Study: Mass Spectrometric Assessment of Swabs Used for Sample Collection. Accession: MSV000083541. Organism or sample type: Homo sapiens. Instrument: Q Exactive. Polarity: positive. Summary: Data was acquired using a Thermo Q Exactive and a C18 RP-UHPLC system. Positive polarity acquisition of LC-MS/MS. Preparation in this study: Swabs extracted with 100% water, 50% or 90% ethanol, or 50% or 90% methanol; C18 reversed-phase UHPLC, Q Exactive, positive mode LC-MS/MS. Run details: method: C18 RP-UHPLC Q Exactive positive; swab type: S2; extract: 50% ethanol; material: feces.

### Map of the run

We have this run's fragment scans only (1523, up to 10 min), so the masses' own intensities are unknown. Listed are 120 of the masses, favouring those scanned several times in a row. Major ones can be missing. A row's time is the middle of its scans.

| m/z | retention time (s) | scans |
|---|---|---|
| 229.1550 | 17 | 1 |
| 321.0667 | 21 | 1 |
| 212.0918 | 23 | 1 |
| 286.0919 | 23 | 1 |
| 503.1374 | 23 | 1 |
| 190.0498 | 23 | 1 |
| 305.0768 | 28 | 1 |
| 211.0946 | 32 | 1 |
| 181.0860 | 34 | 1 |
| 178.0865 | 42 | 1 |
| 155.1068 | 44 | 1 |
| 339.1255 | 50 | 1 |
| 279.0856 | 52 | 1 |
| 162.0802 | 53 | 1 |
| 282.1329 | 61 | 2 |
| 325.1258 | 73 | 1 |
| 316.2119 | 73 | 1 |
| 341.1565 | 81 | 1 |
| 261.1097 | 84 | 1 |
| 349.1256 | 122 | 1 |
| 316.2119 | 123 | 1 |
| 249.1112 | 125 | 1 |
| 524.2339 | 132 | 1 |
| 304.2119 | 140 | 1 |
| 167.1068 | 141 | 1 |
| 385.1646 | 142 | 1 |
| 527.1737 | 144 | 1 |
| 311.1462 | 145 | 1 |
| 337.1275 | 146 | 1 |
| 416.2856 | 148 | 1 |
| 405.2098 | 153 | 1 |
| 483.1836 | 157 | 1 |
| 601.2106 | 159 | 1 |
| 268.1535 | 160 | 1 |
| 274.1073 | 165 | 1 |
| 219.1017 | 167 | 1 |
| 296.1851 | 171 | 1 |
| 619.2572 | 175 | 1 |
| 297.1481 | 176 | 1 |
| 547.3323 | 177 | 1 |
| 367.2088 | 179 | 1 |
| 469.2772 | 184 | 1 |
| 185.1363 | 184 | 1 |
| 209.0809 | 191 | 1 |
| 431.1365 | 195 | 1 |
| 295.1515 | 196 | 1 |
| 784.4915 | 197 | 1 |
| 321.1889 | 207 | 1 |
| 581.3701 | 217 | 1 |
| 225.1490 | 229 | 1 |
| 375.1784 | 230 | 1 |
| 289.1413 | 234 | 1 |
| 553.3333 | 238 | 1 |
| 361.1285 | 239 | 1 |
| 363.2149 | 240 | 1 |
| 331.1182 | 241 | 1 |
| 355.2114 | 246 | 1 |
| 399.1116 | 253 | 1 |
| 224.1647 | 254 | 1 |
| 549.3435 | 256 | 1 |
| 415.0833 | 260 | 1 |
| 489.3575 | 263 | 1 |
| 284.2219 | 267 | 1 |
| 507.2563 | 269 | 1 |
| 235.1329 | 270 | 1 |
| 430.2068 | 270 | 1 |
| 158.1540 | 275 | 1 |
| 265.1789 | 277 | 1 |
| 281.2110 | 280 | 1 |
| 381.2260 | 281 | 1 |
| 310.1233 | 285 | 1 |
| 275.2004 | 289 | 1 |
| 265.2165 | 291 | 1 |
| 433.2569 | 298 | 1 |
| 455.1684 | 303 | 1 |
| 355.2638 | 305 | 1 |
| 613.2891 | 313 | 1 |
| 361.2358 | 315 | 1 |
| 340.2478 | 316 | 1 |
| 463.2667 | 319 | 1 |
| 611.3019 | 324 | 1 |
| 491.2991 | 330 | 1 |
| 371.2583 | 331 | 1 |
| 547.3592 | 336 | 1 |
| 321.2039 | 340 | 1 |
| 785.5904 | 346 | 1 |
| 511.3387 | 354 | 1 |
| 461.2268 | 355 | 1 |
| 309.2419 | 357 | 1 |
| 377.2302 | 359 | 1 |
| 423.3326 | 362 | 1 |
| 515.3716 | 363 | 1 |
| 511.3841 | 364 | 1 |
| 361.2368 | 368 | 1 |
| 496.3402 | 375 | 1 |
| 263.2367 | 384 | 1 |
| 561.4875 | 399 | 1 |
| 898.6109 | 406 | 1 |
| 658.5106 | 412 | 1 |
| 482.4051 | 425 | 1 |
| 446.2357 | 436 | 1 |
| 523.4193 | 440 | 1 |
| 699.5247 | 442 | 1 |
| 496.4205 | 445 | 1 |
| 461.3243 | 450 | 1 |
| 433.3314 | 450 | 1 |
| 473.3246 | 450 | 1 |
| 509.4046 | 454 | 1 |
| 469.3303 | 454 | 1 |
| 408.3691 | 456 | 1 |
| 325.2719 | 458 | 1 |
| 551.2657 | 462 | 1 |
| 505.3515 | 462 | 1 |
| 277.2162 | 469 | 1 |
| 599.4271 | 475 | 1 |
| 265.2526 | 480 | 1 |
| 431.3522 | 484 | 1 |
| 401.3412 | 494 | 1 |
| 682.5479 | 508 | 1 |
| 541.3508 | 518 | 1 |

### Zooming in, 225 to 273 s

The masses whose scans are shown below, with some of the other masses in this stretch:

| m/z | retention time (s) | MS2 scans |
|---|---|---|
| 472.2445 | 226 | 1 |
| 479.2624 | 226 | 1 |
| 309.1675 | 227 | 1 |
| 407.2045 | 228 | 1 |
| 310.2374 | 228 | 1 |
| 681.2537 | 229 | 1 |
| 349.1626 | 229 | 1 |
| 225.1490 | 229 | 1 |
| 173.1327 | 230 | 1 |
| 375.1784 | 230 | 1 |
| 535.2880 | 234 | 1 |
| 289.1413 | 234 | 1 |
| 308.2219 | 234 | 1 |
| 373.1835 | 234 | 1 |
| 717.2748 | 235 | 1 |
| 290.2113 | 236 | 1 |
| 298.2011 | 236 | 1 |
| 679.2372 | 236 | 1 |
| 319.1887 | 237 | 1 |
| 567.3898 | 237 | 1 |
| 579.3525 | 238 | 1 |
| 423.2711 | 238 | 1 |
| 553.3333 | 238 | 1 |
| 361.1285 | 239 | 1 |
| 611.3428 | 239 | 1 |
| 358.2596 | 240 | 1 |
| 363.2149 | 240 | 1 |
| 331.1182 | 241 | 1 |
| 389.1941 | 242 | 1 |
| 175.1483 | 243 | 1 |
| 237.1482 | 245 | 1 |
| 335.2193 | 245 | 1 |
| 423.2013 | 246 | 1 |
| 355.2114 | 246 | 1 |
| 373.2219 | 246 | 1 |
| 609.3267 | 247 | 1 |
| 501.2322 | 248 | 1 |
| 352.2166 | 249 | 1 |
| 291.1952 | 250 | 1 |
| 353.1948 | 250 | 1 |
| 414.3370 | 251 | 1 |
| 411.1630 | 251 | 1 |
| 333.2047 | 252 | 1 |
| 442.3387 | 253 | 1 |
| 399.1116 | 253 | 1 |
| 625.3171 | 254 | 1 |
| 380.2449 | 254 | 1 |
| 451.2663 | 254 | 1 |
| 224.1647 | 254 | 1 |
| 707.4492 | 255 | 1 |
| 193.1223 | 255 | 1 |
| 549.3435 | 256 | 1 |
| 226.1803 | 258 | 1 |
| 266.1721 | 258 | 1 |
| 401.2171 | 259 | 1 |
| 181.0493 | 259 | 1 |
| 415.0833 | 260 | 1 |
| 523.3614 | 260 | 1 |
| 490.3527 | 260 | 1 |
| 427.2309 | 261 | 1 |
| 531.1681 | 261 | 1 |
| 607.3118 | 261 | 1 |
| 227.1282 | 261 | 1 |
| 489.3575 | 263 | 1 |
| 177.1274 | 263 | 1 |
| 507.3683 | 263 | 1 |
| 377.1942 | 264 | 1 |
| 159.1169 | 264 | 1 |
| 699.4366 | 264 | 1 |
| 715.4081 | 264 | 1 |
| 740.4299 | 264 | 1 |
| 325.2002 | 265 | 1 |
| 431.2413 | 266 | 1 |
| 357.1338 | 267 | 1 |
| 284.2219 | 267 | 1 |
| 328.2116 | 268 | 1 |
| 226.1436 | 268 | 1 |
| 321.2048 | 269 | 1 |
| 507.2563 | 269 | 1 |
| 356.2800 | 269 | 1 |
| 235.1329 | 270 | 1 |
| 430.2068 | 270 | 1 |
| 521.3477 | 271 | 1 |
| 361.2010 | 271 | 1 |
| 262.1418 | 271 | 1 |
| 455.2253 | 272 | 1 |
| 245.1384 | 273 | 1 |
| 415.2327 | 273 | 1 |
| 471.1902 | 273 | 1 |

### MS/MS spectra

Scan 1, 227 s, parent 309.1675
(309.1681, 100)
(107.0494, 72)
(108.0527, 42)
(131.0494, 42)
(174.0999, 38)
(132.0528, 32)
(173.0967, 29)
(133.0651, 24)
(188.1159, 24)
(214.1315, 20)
Best ion formula, uncertain: C15H26NaO5+. The call may need more than this one scan.
Peak formulas, by exact mass: 309.1681: C15H26NaO5+ (precursor); 173.0967: C12H13O+; 133.0651: C9H9O+; 131.0494: C9H7O+; 107.0494: C7H7O+

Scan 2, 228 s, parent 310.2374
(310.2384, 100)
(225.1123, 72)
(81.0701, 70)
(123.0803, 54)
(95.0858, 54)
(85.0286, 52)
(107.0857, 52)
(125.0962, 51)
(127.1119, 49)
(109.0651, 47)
Best ion formula, uncertain: C18H32NO3+.
Peak formulas, by exact mass: 310.2384: C18H32NO3+ (precursor); 127.1119: C8H15O+; 125.0962: C8H13O+; 123.0803: C8H11O+; 109.0651: C7H9O+; 107.0857: C8H11+; 95.0858: C7H11+; 85.0286: C4H5O2+; 81.0701: C6H9+

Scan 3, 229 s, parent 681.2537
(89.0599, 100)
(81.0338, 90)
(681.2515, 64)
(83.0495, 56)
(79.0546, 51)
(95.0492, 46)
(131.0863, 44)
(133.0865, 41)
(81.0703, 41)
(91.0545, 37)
Tentative formulas, best first: C36H41O13+, score 0.66. Top candidate: [M+H]+ of C36H40O13. Assuming C36H41O13+: assigned ions: 133.0865 C6H13O3+, 131.0863 C10H11+, 95.0492 C6H7O+, 91.0545 C7H7+, 89.0599 C4H9O2+, 83.0495 C5H7O+, 81.0703 C6H9+, 81.0338 C5H5O+, 79.0546 C6H7+.

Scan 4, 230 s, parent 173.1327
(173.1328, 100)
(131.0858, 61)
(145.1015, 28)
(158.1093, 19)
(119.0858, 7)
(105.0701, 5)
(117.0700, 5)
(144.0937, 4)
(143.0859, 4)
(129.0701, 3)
Ion formula C13H17+; adduct and structure open.
Peak formulas, by exact mass: 173.1328: C13H17+ (precursor); 158.1093: C12H14+•; 145.1015: C11H13+ (C2H4 lost); 143.0859: C11H11+ (C2H6 lost); 131.0858: C10H11+ (C3H6 lost); 129.0701: C10H9+ (C3H8 lost); 119.0858: C9H11+ (C4H6 lost); 117.0700: C9H9+ (C4H8 lost); 105.0701: C8H9+ (C5H8 lost)

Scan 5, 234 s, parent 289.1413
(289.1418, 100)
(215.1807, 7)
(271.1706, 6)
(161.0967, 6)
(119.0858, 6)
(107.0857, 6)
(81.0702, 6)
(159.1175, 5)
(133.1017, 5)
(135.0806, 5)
Ion C15H22NaO4+, likely [M+Na]+ of C15H22O4; structure open.
Peak formulas, by exact mass: 289.1418: C15H22NaO4+ (precursor); 161.0967: C11H13O+; 159.1175: C12H15+; 135.0806: C9H11O+; 133.1017: C10H13+; 119.0858: C9H11+; 107.0857: C8H11+; 81.0702: C6H9+

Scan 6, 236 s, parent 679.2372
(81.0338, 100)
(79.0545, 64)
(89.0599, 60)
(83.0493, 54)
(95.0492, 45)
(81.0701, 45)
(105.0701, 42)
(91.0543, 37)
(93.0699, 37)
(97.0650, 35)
Fragments with one fitting formula: 105.0701 C8H9+, 97.0650 C6H9O+, 95.0492 C6H7O+, 93.0699 C7H9+, 91.0543 C7H7+, 89.0599 C4H9O2+, 83.0493 C5H7O+, 81.0701 C6H9+, 81.0338 C5H5O+, 79.0545 C6H7+. Commonly read as 91.0543 (benzyl or tropylium), 89.0599 (polyethylene glycol unit), though other structures fit. Tentative formulas, best first: C36H39O13+, score 0.31.

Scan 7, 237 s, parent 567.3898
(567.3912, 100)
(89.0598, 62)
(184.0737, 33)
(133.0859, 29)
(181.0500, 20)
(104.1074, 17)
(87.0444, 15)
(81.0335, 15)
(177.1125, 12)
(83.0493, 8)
Fragments with one fitting formula: 133.0859 C6H13O3+, 104.1074 C5H14NO+, 89.0598 C4H9O2+, 87.0444 C4H7O2+, 83.0493 C5H7O+, 81.0335 C5H5O+. Commonly read as 133.0859 (polyethylene glycol unit), 104.1074 (choline), 89.0598 (polyethylene glycol unit), though other structures fit.

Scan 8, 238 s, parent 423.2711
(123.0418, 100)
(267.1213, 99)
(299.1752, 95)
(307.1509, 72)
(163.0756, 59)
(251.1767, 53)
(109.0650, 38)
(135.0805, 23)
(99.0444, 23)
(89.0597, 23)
Fragments with one fitting formula: 135.0805 C9H11O+, 109.0650 C7H9O+, 99.0444 C5H7O2+, 89.0597 C4H9O2+. Commonly read as 89.0597 (polyethylene glycol unit), though other structures fit.

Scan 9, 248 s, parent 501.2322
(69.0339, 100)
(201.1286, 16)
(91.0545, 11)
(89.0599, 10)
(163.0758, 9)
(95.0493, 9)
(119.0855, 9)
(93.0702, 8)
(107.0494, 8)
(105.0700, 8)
Tentative formulas, best first: C24H37O11+, score 0.80. Assuming C24H37O11+: fragments: 201.1286 C14H17O+, 163.0758 C10H11O2+, 119.0855 C9H11+, 107.0494 C7H7O+, 105.0700 C8H9+, 95.0493 C6H7O+, 93.0702 C7H9+, 91.0545 C7H7+, 89.0599 C4H9O2+, 69.0339 C4H5O+.

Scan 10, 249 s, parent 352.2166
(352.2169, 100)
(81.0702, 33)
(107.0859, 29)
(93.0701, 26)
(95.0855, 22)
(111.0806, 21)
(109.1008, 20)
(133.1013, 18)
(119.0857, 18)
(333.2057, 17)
Fragments with one fitting formula: 133.1013 C10H13+, 119.0857 C9H11+, 111.0806 C7H11O+, 109.1008 C8H13+, 107.0859 C8H11+, 95.0855 C7H11+, 93.0701 C7H9+, 81.0702 C6H9+.

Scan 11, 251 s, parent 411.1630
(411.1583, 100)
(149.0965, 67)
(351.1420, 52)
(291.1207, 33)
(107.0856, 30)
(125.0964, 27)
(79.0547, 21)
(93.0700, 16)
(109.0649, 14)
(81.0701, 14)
Neutral losses: C2H4O2 to 351.1420. Fragments with one fitting formula: 149.0965 C10H13O+, 125.0964 C8H13O+, 109.0649 C7H9O+, 107.0856 C8H11+, 93.0700 C7H9+, 81.0701 C6H9+, 79.0547 C6H7+. Tentative formulas, best first: C18H28NaO9+, score 0.31; C24H27O4S+, score 0.30. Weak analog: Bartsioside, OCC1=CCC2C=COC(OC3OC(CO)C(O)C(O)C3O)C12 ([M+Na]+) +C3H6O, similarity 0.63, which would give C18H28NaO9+.

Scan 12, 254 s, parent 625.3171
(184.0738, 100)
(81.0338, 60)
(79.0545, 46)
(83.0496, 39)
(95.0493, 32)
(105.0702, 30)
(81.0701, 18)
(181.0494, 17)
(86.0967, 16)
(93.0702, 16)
Fragments with one fitting formula: 105.0702 C8H9+, 95.0493 C6H7O+, 93.0702 C7H9+, 86.0967 C5H12N+, 83.0496 C5H7O+, 81.0701 C6H9+, 81.0338 C5H5O+, 79.0545 C6H7+.

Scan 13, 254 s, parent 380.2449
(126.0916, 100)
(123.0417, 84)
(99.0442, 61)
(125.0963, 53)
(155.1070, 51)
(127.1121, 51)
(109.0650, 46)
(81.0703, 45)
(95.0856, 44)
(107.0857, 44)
Fragments with one fitting formula: 155.1070 C9H15O2+, 127.1121 C8H15O+, 126.0916 C7H12NO+, 125.0963 C8H13O+, 109.0650 C7H9O+, 107.0857 C8H11+, 99.0442 C5H7O2+, 95.0856 C7H11+, 81.0703 C6H9+.

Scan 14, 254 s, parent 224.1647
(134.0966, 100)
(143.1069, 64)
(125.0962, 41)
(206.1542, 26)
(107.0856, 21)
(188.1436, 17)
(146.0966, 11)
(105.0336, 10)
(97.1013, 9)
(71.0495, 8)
Ion formula C13H22NO2+; adduct and structure open.
Peak formulas, by exact mass: 206.1542: C13H20NO+ (H2O lost); 188.1436: C13H18N+ (2 H2O lost); 146.0966: C10H12N+; 143.1069: C8H15O2+ (C5H7N lost); 134.0966: C9H12N+ (C4H10O2 lost); 125.0962: C8H13O+ (C5H9NO lost); 107.0856: C8H11+; 105.0336: C7H5O+; 97.1013: C7H13+; 71.0495: C4H7O+

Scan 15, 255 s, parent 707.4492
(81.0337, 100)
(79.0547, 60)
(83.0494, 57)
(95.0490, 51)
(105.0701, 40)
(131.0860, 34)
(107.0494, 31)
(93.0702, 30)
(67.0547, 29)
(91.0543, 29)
Fragments with one fitting formula: 131.0860 C10H11+, 107.0494 C7H7O+, 105.0701 C8H9+, 95.0490 C6H7O+, 93.0702 C7H9+, 91.0543 C7H7+, 83.0494 C5H7O+, 81.0337 C5H5O+, 79.0547 C6H7+, 67.0547 C5H7+. Commonly read as 91.0543 (benzyl or tropylium), though other structures fit. Tentative formulas, best first: C36H68O11P+, score 0.38; C43H63O8+, score 0.10.

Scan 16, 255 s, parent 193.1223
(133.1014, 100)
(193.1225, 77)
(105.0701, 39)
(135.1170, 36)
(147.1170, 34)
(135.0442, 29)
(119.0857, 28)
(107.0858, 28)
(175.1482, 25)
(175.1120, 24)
Ion formula C12H17O2+; adduct and structure open.
Peak formulas, by exact mass: 193.1225: C12H17O2+ (precursor); 175.1120: C12H15O+ (H2O lost); 147.1170: C11H15+ (CH2O2 lost); 135.1170: C10H15+ (C2H2O2 lost); 135.0442: C8H7O2+ (C4H10 lost); 133.1014: C10H13+ (C2H4O2 lost); 119.0857: C9H11+ (C3H6O2 lost); 107.0858: C8H11+ (C4H6O2 lost); 105.0701: C8H9+ (C4H8O2 lost)

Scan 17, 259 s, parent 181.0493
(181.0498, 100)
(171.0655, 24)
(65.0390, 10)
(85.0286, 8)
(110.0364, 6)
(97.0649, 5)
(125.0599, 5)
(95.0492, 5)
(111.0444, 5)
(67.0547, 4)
Tentatively Syringic acid, COc1cc(C(=O)O)cc(OC)c1O (C9H10O5, [M+H-H2O]+).
Ranked candidates for C9H10O5 [M+H-H2O]+: Syringic acid, COc1cc(C(=O)O)cc(OC)c1O 56%; 3-Hydroxy-4,5-dimethoxybenzoic acid, COc1cc(C(=O)O)cc(O)c1OC 5%; not listed 39%
Peak formulas, by exact mass: 181.0498: C9H9O4+ (precursor); 125.0599: C7H9O2+ (C2O2 lost); 111.0444: C6H7O2+ (C3H2O2 lost); 110.0364: C6H6O2+•; 97.0649: C6H9O+ (C3O3 lost); 95.0492: C6H7O+ (C3H2O3 lost); 85.0286: C4H5O2+ (C5H4O2 lost); 67.0547: C5H7+; 65.0390: C5H5+

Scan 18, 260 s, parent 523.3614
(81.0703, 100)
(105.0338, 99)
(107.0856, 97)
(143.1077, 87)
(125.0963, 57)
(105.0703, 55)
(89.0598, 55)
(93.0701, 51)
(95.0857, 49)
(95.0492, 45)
Fragments with one fitting formula: 125.0963 C8H13O+, 107.0856 C8H11+, 105.0703 C8H9+, 95.0857 C7H11+, 95.0492 C6H7O+, 93.0701 C7H9+, 89.0598 C4H9O2+, 81.0703 C6H9+. Commonly read as 89.0598 (polyethylene glycol unit), though other structures fit.

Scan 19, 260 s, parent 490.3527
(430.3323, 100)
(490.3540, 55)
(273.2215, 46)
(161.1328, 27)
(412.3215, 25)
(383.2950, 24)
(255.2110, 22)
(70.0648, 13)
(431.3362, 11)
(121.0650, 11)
Ion formula C29H48NO5+; adduct and structure open. Likely class: Steroids and steroid derivatives.
Peak formulas, by exact mass: 490.3540: C29H48NO5+ (precursor); 430.3323: C27H44NO3+ (C2H4O2 lost); 412.3215: C27H42NO2+ (C2H6O3 lost); 383.2950: C26H39O2+; 273.2215: C19H29O+; 255.2110: C19H27+; 161.1328: C12H17+; 121.0650: C8H9O+; 70.0648: C4H8N+

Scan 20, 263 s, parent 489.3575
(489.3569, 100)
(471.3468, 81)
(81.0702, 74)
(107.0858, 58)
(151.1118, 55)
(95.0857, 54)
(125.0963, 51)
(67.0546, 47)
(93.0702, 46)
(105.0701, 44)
Ion formula C30H49O5+; adduct and structure open.
Peak formulas, by exact mass: 489.3569: C30H49O5+ (precursor); 471.3468: C30H47O4+ (H2O lost); 151.1118: C10H15O+; 125.0963: C8H13O+; 107.0858: C8H11+; 105.0701: C8H9+; 95.0857: C7H11+; 93.0702: C7H9+; 81.0702: C6H9+; 67.0546: C5H7+

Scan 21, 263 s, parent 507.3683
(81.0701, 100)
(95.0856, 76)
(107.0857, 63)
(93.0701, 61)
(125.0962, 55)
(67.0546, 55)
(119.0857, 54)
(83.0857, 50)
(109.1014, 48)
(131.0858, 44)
Ion formula C30H51O6+; adduct and structure open.
Peak formulas, by exact mass: 131.0858: C10H11+; 125.0962: C8H13O+; 119.0857: C9H11+; 109.1014: C8H13+; 107.0857: C8H11+; 95.0856: C7H11+; 93.0701: C7H9+; 83.0857: C6H11+; 81.0701: C6H9+; 67.0546: C5H7+

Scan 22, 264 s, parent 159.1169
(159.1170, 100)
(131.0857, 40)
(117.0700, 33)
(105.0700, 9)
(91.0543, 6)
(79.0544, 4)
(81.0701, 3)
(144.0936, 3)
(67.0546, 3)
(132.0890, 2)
Ion formula C12H15+; adduct and structure open.
Peak formulas, by exact mass: 159.1170: C12H15+ (precursor); 131.0857: C10H11+ (C2H4 lost); 117.0700: C9H9+ (C3H6 lost); 105.0700: C8H9+ (C4H6 lost); 91.0543: C7H7+ (C5H8 lost); 81.0701: C6H9+ (C6H6 lost); 79.0544: C6H7+ (C6H8 lost); 67.0546: C5H7+ (C7H8 lost)

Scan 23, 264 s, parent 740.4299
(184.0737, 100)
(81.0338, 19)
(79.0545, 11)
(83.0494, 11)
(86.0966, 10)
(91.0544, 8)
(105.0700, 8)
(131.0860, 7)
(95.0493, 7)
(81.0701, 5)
Fragments with one fitting formula: 131.0860 C10H11+, 105.0700 C8H9+, 95.0493 C6H7O+, 91.0544 C7H7+, 86.0966 C5H12N+, 83.0494 C5H7O+, 81.0338 C5H5O+, 79.0545 C6H7+. Tentative formulas, best first: C49H58NO5+, score 0.17.

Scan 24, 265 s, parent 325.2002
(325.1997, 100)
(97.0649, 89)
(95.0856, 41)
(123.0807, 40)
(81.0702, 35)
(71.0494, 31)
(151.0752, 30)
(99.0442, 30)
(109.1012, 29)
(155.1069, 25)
Best ion formula, uncertain: C18H29O5+.
Peak formulas, by exact mass: 325.1997: C18H29O5+ (precursor); 155.1069: C9H15O2+; 151.0752: C9H11O2+; 123.0807: C8H11O+; 109.1012: C8H13+; 99.0442: C5H7O2+; 97.0649: C6H9O+; 95.0856: C7H11+; 81.0702: C6H9+; 71.0494: C4H7O+

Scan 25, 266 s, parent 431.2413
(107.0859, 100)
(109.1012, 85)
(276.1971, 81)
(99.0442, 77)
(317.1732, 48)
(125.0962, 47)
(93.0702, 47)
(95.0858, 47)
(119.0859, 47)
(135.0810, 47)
Fragments with one fitting formula: 135.0810 C9H11O+, 125.0962 C8H13O+, 119.0859 C9H11+, 109.1012 C8H13+, 107.0859 C8H11+, 99.0442 C5H7O2+, 95.0858 C7H11+, 93.0702 C7H9+.

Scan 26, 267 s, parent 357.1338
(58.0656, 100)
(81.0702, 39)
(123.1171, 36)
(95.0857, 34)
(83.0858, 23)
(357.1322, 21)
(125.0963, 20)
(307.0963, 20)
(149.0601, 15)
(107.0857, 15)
Best ion formula, uncertain: C20H21O6+. A better scan would help confirm this.
Peak formulas, by exact mass: 357.1322: C20H21O6+ (precursor); 307.0963: C19H15O4+; 149.0601: C9H9O2+; 125.0963: C8H13O+; 123.1171: C9H15+; 107.0857: C8H11+; 95.0857: C7H11+; 83.0858: C6H11+; 81.0702: C6H9+

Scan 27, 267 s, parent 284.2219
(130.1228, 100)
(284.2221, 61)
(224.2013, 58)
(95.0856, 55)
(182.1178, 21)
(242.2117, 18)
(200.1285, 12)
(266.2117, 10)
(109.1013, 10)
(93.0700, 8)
Ion formula C16H30NO3+; adduct and structure open.
Peak formulas, by exact mass: 284.2221: C16H30NO3+ (precursor); 266.2117: C16H28NO2+ (H2O lost); 242.2117: C14H28NO2+ (C2H2O lost); 224.2013: C14H26NO+ (C2H4O2 lost); 200.1285: C10H18NO3+ (C6H12 lost); 182.1178: C10H16NO2+; 130.1228: C7H16NO+; 109.1013: C8H13+; 95.0856: C7H11+; 93.0700: C7H9+

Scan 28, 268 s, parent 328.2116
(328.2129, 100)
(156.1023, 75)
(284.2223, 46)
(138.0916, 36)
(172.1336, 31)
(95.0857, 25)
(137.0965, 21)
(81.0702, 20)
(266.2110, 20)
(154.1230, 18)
Ion formula C17H30NO5+; adduct and structure open.
Peak formulas, by exact mass: 328.2129: C17H30NO5+ (precursor); 284.2223: C16H30NO3+ (CO2 lost); 266.2110: C16H28NO2+ (CH2O3 lost); 172.1336: C9H18NO2+; 156.1023: C8H14NO2+; 154.1230: C9H16NO+; 138.0916: C8H12NO+; 137.0965: C9H13O+; 95.0857: C7H11+; 81.0702: C6H9+

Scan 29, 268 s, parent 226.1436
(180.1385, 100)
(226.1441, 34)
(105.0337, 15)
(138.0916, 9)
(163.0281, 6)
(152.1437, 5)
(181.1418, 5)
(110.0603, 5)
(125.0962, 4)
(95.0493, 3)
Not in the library, but it fragments like Geranic acid (CC(C)=CCCC(C)=CC(=O)O) offset by +57.0215 = +C2H3NO. Likely C12H19NO3, observed as [M+H]+. Treat the relationship as a lead only.
Peak formulas, by exact mass: 226.1441: C12H20NO3+ (precursor); 180.1385: C11H18NO+ (CH2O2 lost); 138.0916: C8H12NO+ (C4H8O2 lost); 110.0603: C6H8NO+

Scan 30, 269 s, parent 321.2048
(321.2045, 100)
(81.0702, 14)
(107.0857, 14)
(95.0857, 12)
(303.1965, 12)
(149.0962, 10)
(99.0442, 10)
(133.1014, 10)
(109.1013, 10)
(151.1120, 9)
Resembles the [M+H-H2O]+ spectrum of FA 18:3;O2 (m/z 293.2111); the precursor differs by +CO. Ion formula C19H29O4+. The scaffold is a hypothesis.
Peak formulas, by exact mass: 321.2045: C19H29O4+ (precursor); 303.1965: C19H27O3+ (H2O lost); 151.1120: C10H15O+; 149.0962: C10H13O+; 133.1014: C10H13+; 109.1013: C8H13+; 107.0857: C8H11+; 99.0442: C5H7O2+; 95.0857: C7H11+; 81.0702: C6H9+

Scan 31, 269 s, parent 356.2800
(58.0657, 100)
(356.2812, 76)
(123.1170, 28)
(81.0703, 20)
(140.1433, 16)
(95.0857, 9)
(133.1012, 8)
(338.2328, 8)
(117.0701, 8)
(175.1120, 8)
Ion formula C20H38NO4+; adduct and structure open.
Peak formulas, by exact mass: 356.2812: C20H38NO4+ (precursor); 175.1120: C12H15O+; 140.1433: C9H18N+; 133.1012: C10H13+; 123.1170: C9H15+; 117.0701: C9H9+; 95.0857: C7H11+; 81.0703: C6H9+; 58.0657: C3H8N+

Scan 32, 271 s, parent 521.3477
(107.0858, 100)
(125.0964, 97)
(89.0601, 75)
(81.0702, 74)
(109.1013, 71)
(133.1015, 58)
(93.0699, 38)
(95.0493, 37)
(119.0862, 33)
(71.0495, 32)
Best ion formula, uncertain: C30H49O7+. This ion alone may not settle the call.
Peak formulas, by exact mass: 133.1015: C10H13+; 125.0964: C8H13O+; 119.0862: C9H11+; 109.1013: C8H13+; 107.0858: C8H11+; 95.0493: C6H7O+; 93.0699: C7H9+; 81.0702: C6H9+; 71.0495: C4H7O+

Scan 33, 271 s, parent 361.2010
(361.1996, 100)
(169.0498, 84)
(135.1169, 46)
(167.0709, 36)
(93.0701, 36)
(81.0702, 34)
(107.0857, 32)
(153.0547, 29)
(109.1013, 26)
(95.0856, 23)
Precursor ion composition C21H29O5+; no structure assigned.
Peak formulas, by exact mass: 361.1996: C21H29O5+ (precursor); 169.0498: C8H9O4+; 167.0709: C9H11O3+; 153.0547: C8H9O3+; 135.1169: C10H15+; 109.1013: C8H13+; 107.0857: C8H11+; 95.0856: C7H11+; 93.0701: C7H9+; 81.0702: C6H9+

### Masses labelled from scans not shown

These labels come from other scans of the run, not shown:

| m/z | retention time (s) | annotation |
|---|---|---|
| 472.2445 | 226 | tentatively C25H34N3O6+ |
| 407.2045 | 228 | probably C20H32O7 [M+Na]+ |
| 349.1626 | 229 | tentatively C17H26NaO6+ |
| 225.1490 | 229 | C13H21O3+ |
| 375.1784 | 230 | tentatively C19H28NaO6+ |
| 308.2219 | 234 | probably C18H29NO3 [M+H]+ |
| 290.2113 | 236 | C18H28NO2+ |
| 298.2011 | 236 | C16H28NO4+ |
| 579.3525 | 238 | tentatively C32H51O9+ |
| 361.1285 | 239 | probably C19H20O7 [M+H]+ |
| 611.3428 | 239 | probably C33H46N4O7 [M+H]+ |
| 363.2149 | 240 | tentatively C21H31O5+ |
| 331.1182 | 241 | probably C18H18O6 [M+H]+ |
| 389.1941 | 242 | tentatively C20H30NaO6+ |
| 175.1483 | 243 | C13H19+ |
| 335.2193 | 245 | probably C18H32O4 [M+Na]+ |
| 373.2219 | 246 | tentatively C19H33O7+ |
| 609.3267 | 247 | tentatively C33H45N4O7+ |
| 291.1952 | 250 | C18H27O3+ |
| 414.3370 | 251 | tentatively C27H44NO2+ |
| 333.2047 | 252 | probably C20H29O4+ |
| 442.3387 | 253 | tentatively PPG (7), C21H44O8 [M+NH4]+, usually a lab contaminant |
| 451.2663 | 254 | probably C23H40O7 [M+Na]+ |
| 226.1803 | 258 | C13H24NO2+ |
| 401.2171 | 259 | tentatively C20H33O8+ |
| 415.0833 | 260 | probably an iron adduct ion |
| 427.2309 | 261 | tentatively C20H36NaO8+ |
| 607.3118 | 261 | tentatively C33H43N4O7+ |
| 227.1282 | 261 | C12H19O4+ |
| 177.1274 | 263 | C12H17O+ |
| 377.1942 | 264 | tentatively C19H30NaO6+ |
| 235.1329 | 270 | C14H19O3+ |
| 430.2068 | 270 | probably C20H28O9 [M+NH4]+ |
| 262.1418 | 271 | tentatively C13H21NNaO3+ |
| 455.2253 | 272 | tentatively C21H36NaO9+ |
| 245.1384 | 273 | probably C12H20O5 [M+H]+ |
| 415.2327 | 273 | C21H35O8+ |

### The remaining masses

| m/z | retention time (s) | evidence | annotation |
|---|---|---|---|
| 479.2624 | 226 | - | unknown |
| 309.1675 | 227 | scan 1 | tentatively C15H26NaO5+ |
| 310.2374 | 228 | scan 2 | tentatively C18H32NO3+ |
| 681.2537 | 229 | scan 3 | unknown |
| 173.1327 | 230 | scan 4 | C13H17+ |
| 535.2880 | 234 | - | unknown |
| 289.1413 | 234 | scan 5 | probably C15H22O4 [M+Na]+ |
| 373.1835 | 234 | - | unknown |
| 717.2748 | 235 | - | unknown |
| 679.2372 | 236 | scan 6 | unknown |
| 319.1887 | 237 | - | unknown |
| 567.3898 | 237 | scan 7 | unknown |
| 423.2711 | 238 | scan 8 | unknown |
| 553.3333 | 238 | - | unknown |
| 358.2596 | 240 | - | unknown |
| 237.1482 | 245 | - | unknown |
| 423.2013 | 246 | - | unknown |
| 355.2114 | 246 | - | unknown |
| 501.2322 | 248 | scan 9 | unknown |
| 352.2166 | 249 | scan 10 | unknown |
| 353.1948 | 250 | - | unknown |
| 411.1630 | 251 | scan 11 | unknown |
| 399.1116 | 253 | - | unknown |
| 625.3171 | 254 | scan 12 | unknown |
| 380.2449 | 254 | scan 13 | unknown |
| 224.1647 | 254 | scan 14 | C13H22NO2+ |
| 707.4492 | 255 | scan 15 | unknown |
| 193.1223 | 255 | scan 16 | C12H17O2+ |
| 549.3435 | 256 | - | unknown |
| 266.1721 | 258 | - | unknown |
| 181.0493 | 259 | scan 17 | tentatively Syringic acid, C9H10O5 [M+H-H2O]+ |
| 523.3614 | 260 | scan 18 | unknown |
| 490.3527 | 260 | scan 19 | C29H48NO5+ |
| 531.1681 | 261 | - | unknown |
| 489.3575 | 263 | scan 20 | C30H49O5+ |
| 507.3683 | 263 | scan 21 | C30H51O6+ |
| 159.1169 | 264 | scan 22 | C12H15+ |
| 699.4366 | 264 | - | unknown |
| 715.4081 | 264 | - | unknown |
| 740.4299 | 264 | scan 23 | unknown |
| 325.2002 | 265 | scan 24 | tentatively C18H29O5+ |
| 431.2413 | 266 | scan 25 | unknown |
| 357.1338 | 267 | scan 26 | tentatively C20H21O6+ |
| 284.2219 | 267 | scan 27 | C16H30NO3+ |
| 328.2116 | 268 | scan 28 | C17H30NO5+ |
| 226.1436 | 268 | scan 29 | probably C12H19NO3 [M+H]+ |
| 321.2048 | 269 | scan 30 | C19H29O4+ |
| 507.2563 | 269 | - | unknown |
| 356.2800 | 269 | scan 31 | C20H38NO4+ |
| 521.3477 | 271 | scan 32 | tentatively C30H49O7+ |
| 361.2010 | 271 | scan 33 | C21H29O5+ |
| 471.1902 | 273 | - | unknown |